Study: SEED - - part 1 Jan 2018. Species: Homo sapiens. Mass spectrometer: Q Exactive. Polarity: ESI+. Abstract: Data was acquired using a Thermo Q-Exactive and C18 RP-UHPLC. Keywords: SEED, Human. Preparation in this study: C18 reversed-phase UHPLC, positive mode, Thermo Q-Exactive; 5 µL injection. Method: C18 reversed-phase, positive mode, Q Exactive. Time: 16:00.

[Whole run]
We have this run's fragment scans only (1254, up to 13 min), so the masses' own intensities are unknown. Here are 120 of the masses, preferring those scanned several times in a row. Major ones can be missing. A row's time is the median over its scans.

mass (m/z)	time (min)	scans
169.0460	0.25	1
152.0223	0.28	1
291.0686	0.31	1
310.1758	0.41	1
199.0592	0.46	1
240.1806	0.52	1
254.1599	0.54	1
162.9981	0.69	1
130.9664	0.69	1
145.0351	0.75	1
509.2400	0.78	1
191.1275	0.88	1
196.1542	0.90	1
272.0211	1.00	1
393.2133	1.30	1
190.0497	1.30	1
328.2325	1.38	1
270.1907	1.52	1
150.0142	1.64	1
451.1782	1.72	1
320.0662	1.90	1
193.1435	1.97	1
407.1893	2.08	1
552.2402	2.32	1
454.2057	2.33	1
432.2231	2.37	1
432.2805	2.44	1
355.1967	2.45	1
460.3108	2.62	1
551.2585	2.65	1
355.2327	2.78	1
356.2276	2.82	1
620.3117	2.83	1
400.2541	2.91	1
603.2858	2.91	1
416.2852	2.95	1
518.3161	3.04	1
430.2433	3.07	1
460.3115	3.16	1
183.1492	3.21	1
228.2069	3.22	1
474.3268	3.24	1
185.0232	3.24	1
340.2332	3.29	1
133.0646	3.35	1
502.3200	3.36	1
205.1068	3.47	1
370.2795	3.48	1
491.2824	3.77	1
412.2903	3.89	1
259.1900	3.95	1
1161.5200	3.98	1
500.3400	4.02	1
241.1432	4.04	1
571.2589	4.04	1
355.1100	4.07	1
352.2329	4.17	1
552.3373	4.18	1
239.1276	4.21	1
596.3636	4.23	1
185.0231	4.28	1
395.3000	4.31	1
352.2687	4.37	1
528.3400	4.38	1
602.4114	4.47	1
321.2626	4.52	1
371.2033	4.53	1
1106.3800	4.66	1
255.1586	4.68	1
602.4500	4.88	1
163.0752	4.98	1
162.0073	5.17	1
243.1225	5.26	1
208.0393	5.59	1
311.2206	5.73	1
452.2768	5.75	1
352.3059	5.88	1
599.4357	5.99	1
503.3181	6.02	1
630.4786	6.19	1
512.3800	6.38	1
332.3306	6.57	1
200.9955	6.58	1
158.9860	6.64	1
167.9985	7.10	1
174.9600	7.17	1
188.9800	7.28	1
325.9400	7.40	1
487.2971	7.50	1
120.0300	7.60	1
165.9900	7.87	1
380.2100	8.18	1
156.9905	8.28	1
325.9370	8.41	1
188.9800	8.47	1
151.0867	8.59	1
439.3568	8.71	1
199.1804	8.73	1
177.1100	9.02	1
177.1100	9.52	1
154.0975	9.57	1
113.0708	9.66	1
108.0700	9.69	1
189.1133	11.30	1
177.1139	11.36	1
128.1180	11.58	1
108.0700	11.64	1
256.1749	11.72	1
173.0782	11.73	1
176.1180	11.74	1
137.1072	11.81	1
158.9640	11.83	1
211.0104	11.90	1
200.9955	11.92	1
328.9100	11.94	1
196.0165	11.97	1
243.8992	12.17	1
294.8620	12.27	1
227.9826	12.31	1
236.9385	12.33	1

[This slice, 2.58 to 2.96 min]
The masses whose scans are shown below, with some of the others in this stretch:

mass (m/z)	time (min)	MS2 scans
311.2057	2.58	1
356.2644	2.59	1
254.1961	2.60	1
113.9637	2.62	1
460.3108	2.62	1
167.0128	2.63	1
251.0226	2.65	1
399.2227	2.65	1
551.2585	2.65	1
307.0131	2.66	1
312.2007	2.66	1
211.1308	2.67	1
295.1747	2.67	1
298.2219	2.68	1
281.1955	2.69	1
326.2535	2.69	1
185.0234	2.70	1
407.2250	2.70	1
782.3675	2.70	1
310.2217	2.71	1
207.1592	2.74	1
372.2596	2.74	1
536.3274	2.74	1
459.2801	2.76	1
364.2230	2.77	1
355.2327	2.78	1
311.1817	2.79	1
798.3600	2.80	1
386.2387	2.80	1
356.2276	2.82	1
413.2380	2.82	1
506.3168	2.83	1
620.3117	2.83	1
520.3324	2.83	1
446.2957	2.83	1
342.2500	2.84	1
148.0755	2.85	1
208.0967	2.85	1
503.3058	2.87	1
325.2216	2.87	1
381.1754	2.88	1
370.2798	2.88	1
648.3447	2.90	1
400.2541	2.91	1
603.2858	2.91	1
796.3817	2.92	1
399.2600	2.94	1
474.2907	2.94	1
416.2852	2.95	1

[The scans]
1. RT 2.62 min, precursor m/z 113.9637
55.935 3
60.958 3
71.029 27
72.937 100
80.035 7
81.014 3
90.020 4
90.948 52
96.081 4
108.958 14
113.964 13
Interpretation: Reads as iron adduct ion (FeC2H4NO+).

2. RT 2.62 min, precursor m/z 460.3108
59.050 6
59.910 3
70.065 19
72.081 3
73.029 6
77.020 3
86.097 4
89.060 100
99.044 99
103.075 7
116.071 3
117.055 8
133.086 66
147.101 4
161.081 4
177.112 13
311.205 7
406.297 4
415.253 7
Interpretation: Likely formula C20H42O10 ([M+NH4]+, ion C20H46NO10+). Class: Organooxygen compounds.
Peak formulas, by exact mass:
  59.050: C3H7O+
  73.029: C3H5O2+
  89.060: C4H9O2+
  99.044: C5H7O2+
  103.075: C5H11O2+
  117.055: C5H9O3+
  133.086: C6H13O3+
  177.112: C8H17O4+
  415.253: C18H39O10+

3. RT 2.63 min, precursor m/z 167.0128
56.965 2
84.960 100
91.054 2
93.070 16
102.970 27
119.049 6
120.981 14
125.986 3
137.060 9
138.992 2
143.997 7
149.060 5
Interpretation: Reads as inorganic or metal-containing ion.

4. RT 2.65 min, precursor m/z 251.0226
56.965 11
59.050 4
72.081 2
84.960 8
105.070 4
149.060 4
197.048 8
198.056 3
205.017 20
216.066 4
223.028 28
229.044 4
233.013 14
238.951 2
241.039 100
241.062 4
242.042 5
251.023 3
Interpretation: Reads as metal adduct ion.

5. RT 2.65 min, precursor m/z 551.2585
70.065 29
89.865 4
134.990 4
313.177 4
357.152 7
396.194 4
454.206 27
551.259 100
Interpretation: Tentative composition C26H36N6NaO6+.
Peak formulas, by exact mass:
  70.065: C4H8N+
  454.206: C21H29N5NaO5+
  551.259: C26H36N6NaO6+ precursor

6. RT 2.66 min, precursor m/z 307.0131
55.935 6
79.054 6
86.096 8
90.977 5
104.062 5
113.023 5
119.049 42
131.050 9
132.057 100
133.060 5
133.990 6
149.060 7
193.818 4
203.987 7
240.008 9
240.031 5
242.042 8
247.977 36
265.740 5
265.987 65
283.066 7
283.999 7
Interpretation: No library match. No formula scored well. Fragments with one fitting formula: 113.023 C5H5O3+, 86.096 C5H12N+, 79.054 C6H7+.

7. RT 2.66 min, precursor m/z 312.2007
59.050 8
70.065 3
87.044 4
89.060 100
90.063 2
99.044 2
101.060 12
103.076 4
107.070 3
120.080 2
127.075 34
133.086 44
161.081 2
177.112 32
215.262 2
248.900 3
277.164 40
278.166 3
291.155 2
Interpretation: Likely formula C13H26O7 ([M+NH4]+, ion C13H30NO7+).
Peak formulas, by exact mass:
  59.050: C3H7O+
  89.060: C4H9O2+
  101.060: C5H9O2+
  127.075: C7H11O2+
  133.086: C6H13O3+
  177.112: C8H17O4+
  277.164: C13H25O6+

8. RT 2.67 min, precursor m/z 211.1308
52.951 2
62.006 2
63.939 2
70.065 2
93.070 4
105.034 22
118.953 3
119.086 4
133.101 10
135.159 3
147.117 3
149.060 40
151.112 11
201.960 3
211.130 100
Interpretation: Tentative composition C10H20NaO3+. Another ion of the same compound would help confirm this.

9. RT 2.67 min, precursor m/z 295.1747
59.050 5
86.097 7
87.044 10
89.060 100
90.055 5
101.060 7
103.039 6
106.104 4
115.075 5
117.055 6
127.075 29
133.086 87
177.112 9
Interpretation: Comes out with scan 7, and the two masses fit one molecule, C13H26O7, as [M+NH4]+ there and [M+H]+ here. So this ion is probably C13H27O7+.
Peak formulas, by exact mass:
  59.050: C3H7O+
  87.044: C4H7O2+
  89.060: C4H9O2+
  101.060: C5H9O2+
  103.039: C4H7O3+
  115.075: C6H11O2+
  117.055: C5H9O3+
  127.075: C7H11O2+
  133.086: C6H13O3+
  177.112: C8H17O4+

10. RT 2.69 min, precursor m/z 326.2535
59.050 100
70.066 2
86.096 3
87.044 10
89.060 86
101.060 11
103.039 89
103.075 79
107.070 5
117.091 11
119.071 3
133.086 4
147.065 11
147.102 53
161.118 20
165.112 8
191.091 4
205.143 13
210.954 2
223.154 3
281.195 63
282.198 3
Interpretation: Tentative composition C15H36NO6+.
Peak formulas, by exact mass:
  59.050: C3H7O+
  87.044: C4H7O2+
  89.060: C4H9O2+
  101.060: C5H9O2+
  103.039: C4H7O3+
  103.075: C5H11O2+
  107.070: C4H11O3+
  117.091: C6H13O2+
  147.065: C6H11O4+
  147.102: C7H15O3+
  161.118: C8H17O3+
  165.112: C7H17O4+
  281.195: C13H29O6+

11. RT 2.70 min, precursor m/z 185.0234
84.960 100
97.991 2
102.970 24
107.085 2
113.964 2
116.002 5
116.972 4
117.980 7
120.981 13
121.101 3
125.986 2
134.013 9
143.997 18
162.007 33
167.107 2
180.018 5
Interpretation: Reads as calcium adduct ion (CaC5H9N2O3+).

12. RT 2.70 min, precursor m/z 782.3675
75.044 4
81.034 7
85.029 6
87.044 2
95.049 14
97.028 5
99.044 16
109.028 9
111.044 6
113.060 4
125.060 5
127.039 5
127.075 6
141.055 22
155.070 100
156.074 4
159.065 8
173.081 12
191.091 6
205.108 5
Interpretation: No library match. No formula scored well. Fragments with one fitting formula: 159.065 C7H11O4+, 155.070 C8H11O3+, 141.055 C7H9O3+, 127.075 C7H11O2+, 125.060 C7H9O2+, 111.044 C6H7O2+, 109.028 C6H5O2+, 99.044 C5H7O2+, 97.028 C5H5O2+, 95.049 C6H7O+, 85.029 C4H5O2+, 81.034 C5H5O+.

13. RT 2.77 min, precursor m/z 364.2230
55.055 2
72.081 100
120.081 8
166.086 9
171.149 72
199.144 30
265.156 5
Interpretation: [M+H]+ of C19H29N3O4; probably Val-Val-Phe, CC(C)C(N)C(=O)NC(C(=O)NC(Cc1ccccc1)C(=O)O)C(C)C or a near isomer. Class: Polypeptides.
Peak formulas, by exact mass:
  72.081: C4H10N+
  120.081: C8H10N+
  166.086: C9H12NO2+
  171.149: C9H19N2O+
  199.144: C10H19N2O2+
  265.156: C14H21N2O3+

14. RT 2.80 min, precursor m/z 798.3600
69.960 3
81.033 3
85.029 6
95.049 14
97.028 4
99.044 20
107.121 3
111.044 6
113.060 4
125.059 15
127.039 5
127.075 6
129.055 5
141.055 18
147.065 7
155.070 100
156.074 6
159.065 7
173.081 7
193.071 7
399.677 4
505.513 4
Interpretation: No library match. No formula scored well. Fragments with one fitting formula: 173.081 C8H13O4+, 155.070 C8H11O3+, 141.055 C7H9O3+, 129.055 C6H9O3+, 127.039 C6H7O3+, 111.044 C6H7O2+, 99.044 C5H7O2+, 95.049 C6H7O+, 85.029 C4H5O2+.

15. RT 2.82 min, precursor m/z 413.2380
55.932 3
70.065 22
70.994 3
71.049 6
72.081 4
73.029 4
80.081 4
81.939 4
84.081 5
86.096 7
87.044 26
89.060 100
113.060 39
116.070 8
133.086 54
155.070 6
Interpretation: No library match. Candidate ion formulas, none certain: C19H33N4O6+ 0.09. Fragments with one fitting formula: 155.070 C8H11O3+, 133.086 C6H13O3+, 116.070 C5H10NO2+, 113.060 C6H9O2+, 89.060 C4H9O2+, 87.044 C4H7O2+, 86.096 C5H12N+, 84.081 C5H10N+, 71.049 C4H7O+, 70.065 C4H8N+. Possible markers: 133.086 (polyethylene glycol unit), 89.060 (polyethylene glycol unit), 70.065 (proline immonium).

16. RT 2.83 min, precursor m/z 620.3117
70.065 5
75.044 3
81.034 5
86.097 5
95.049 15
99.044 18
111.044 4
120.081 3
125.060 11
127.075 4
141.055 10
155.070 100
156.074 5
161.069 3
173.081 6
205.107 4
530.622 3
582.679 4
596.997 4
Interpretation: Likely formula C25H46O16 ([M+NH4]+, ion C25H50NO16+). Class: Organooxygen compounds.
Peak formulas, by exact mass:
  81.034: C5H5O+
  95.049: C6H7O+
  99.044: C5H7O2+
  125.060: C7H9O2+
  141.055: C7H9O3+
  155.070: C8H11O3+
  173.081: C8H13O4+
  205.107: C9H17O5+
Ranked candidates for C25H46O16 [M+NH4]+:
  COCC1OC(OC2C(COC)OC(OC)C(OC)C2OC)C(OC)C(OC)C1OC1OC(CO)C(O)C(O)C1O (4%)
  COCC1OC(CO)C(OCC2OC(CO)C(COCC3OC(CO)C(COC)C(O)C3O)C(O)C2O)C(O)C1O (4%)
  COCC1OC(O)C(OC)C(OC)C1OC1OC(COC)C(OC2OC(CO)C(O)C(OC)C2O)C(OC)C1OC (in silico) (3%)
  other (89%)

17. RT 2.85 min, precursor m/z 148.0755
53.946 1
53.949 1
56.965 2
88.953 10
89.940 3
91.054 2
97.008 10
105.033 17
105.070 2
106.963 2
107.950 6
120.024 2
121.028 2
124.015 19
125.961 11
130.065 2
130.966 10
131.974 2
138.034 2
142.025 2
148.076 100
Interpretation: Composition C9H10NO+; not identified further.

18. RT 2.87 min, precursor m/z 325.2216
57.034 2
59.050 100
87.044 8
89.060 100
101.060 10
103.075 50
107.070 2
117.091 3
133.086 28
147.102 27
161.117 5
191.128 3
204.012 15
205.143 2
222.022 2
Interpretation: Likely formula C15H32O7 ([M+H]+, ion C15H33O7+). Class: Organooxygen compounds.
Peak formulas, by exact mass:
  59.050: C3H7O+
  87.044: C4H7O2+
  89.060: C4H9O2+
  101.060: C5H9O2+
  103.075: C5H11O2+
  133.086: C6H13O3+
  147.102: C7H15O3+
  161.117: C8H17O3+
Ranked candidates for C15H32O7 [M+H]+:
  OCCCOCCCOCCCOCCOCCOCCO (in silico) (6%)
  CCOCCOCCOCCOCCOCCOCCOC (5%)
  COCCOCCCOCCOCCOCCOCCOC (in silico) (3%)
  other (86%)

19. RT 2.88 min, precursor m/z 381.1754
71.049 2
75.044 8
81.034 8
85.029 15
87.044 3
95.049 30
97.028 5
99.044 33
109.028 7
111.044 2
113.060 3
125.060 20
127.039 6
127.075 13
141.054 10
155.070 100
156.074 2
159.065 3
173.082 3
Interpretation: Composition C16H29O10+; not identified further.
Peak formulas, by exact mass:
  75.044: C3H7O2+
  81.034: C5H5O+
  85.029: C4H5O2+
  95.049: C6H7O+
  97.028: C5H5O2+
  99.044: C5H7O2+
  109.028: C6H5O2+
  125.060: C7H9O2+
  127.039: C6H7O3+
  127.075: C7H11O2+
  141.054: C7H9O3+
  155.070: C8H11O3+

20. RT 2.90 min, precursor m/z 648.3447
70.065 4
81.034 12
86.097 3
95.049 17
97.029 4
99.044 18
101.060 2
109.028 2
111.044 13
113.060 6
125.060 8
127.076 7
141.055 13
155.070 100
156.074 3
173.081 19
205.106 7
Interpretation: Tentatively COCC1OC(OCC2OC(O)C(OC)C(OC)C2OC)C(O)C(OC)C1OC1OC(COC)C(OC)C(OC)C1OC or a related isomer (C27H50O16, [M+NH4]+). Class: Organooxygen compounds.
Peak formulas, by exact mass:
  81.034: C5H5O+
  95.049: C6H7O+
  99.044: C5H7O2+
  111.044: C6H7O2+
  113.060: C6H9O2+
  125.060: C7H9O2+
  127.076: C7H11O2+
  141.055: C7H9O3+
  155.070: C8H11O3+
  173.081: C8H13O4+
  205.106: C9H17O5+

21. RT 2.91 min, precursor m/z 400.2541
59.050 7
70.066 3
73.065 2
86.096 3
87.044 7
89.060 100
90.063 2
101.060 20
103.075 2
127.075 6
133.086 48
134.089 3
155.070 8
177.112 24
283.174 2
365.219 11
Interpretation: Likely formula C17H34O9 ([M+NH4]+, ion C17H38NO9+).
Peak formulas, by exact mass:
  59.050: C3H7O+
  87.044: C4H7O2+
  89.060: C4H9O2+
  101.060: C5H9O2+
  127.075: C7H11O2+
  133.086: C6H13O3+
  155.070: C8H11O3+
  177.112: C8H17O4+
  365.219: C17H33O8+

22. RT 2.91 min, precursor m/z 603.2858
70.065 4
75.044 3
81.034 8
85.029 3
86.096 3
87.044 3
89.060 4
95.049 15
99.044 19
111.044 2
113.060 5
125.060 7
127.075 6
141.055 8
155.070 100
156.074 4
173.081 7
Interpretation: Tentative composition C25H47O16+.
Peak formulas, by exact mass:
  81.034: C5H5O+
  89.060: C4H9O2+
  95.049: C6H7O+
  99.044: C5H7O2+
  113.060: C6H9O2+
  125.060: C7H9O2+
  127.075: C7H11O2+
  141.055: C7H9O3+
  155.070: C8H11O3+
  173.081: C8H13O4+
Ranked candidates for C25H46O16 [M+H]+:
  CCOC1OC(CO)C(COCC2OC(CO)C(COCC3OC(COC)C(O)C(O)C3O)C(O)C2O)C(O)C1O (28%)
  COCC1OC(CO)C(OCC2OC(CO)C(COCC3OC(CO)C(COC)C(O)C3O)C(O)C2O)C(O)C1O (6%)
  COCC1OC(OC2C(COC)OC(OC)C(OC)C2OC)C(OC)C(OC)C1OC1OC(CO)C(O)C(O)C1O (3%)
  other (63%)

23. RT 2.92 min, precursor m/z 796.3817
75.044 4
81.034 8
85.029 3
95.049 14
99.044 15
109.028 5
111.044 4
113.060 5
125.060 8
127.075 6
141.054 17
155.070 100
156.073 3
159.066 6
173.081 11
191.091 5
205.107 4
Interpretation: Likely formula C32H58O21 ([M+NH4]+, ion C32H62NO21+).
Peak formulas, by exact mass:
  81.034: C5H5O+
  95.049: C6H7O+
  99.044: C5H7O2+
  109.028: C6H5O2+
  111.044: C6H7O2+
  113.060: C6H9O2+
  125.060: C7H9O2+
  127.075: C7H11O2+
  141.054: C7H9O3+
  155.070: C8H11O3+
  159.066: C7H11O4+
  173.081: C8H13O4+
  191.091: C8H15O5+
  205.107: C9H17O5+

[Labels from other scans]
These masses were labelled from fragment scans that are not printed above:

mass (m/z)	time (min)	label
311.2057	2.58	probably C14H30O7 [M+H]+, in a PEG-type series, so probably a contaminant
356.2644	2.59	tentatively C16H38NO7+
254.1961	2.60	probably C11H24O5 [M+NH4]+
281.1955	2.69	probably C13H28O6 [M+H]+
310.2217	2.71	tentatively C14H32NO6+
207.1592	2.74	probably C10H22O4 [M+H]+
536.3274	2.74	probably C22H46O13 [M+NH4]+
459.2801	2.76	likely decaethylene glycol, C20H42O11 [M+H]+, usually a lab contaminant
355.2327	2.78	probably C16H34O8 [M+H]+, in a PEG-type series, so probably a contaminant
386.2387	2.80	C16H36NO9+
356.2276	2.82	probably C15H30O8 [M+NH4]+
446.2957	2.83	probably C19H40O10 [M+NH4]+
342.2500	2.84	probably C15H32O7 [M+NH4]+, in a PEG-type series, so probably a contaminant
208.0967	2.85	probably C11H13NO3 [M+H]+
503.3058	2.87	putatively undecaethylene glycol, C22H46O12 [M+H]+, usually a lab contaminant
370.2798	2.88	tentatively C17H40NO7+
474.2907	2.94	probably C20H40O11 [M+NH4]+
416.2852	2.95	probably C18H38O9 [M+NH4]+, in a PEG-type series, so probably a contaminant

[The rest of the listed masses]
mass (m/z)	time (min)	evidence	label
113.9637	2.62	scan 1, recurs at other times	probably an iron adduct ion (perhaps background, or a peak's tail)
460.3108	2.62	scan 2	probably C20H42O10 [M+NH4]+, in a PEG-type series, so probably a contaminant
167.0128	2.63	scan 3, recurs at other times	probably an inorganic or metal-containing ion (perhaps background, or a peak's tail)
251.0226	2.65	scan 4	probably a metal adduct ion
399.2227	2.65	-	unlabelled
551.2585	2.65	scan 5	tentatively C26H36N6NaO6+
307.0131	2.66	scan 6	unlabelled
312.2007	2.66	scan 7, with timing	probably [M+NH4]+ of the molecule that gives 295.1747 (C13H26O7)
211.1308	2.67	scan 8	tentatively C10H20NaO3+
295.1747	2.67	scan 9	probably C13H26O7 [M+H]+
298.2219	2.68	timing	probably [M+NH4]+ of the molecule that gives 281.1955 (C13H28O6)
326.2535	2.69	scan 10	tentatively C15H36NO6+
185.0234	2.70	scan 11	probably a calcium adduct ion
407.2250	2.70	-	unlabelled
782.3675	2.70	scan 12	unlabelled
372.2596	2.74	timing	probably [M+NH4]+ of the molecule that gives 355.2327 (C16H34O8), in a PEG-type series, so probably a contaminant
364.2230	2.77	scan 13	likely Val-Val-Phe or an isomer, C19H29N3O4 [M+H]+
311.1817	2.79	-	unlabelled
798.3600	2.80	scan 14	unlabelled
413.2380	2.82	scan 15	unlabelled
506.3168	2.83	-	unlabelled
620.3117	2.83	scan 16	probably C25H46O16 [M+NH4]+
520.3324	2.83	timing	probably [M+NH4]+ of the molecule that gives 503.3058 (putatively undecaethylene glycol), usually a lab contaminant
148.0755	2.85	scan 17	probably C9H10NO+
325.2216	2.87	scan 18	probably C15H32O7 [M+H]+
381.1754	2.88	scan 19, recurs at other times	C16H29O10+ (perhaps background, or a peak's tail)
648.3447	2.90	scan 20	tentatively COCC1OC(OCC2OC(O)C(OC)C(OC)C2OC)C(O)C(OC)C1OC1OC(COC)C(OC)C(OC)C1OC or an isomer, C27H50O16 [M+NH4]+
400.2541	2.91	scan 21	probably C17H34O9 [M+NH4]+
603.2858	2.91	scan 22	tentatively C25H47O16+
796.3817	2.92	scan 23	probably C32H58O21 [M+NH4]+
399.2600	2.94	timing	probably [M+H]+ of the molecule that gives 416.2852 (C18H38O9), in a PEG-type series, so probably a contaminant

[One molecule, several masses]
- At 2.67 min, 2 masses probably come from one molecule, C13H26O7: 295.1747 [M+H]+ and 312.2007 [M+NH4]+.
- At 2.69 min, 2 masses probably come from one molecule, C13H28O6: 281.1955 [M+H]+ and 298.2219 [M+NH4]+.
- At 2.78 min, 2 masses probably come from one molecule, C16H34O8, in a PEG-type series, so probably a contaminant: 355.2327 [M+H]+ and 372.2596 [M+NH4]+.
- At 2.87 min, 2 masses probably come from one molecule, putatively undecaethylene glycol (C22H46O12), usually a lab contaminant: 503.3058 [M+H]+ and 520.3324 [M+NH4]+.
- At 2.95 min, 2 masses probably come from one molecule, C18H38O9, in a PEG-type series, so probably a contaminant: 416.2852 [M+NH4]+ and 399.2600 [M+H]+.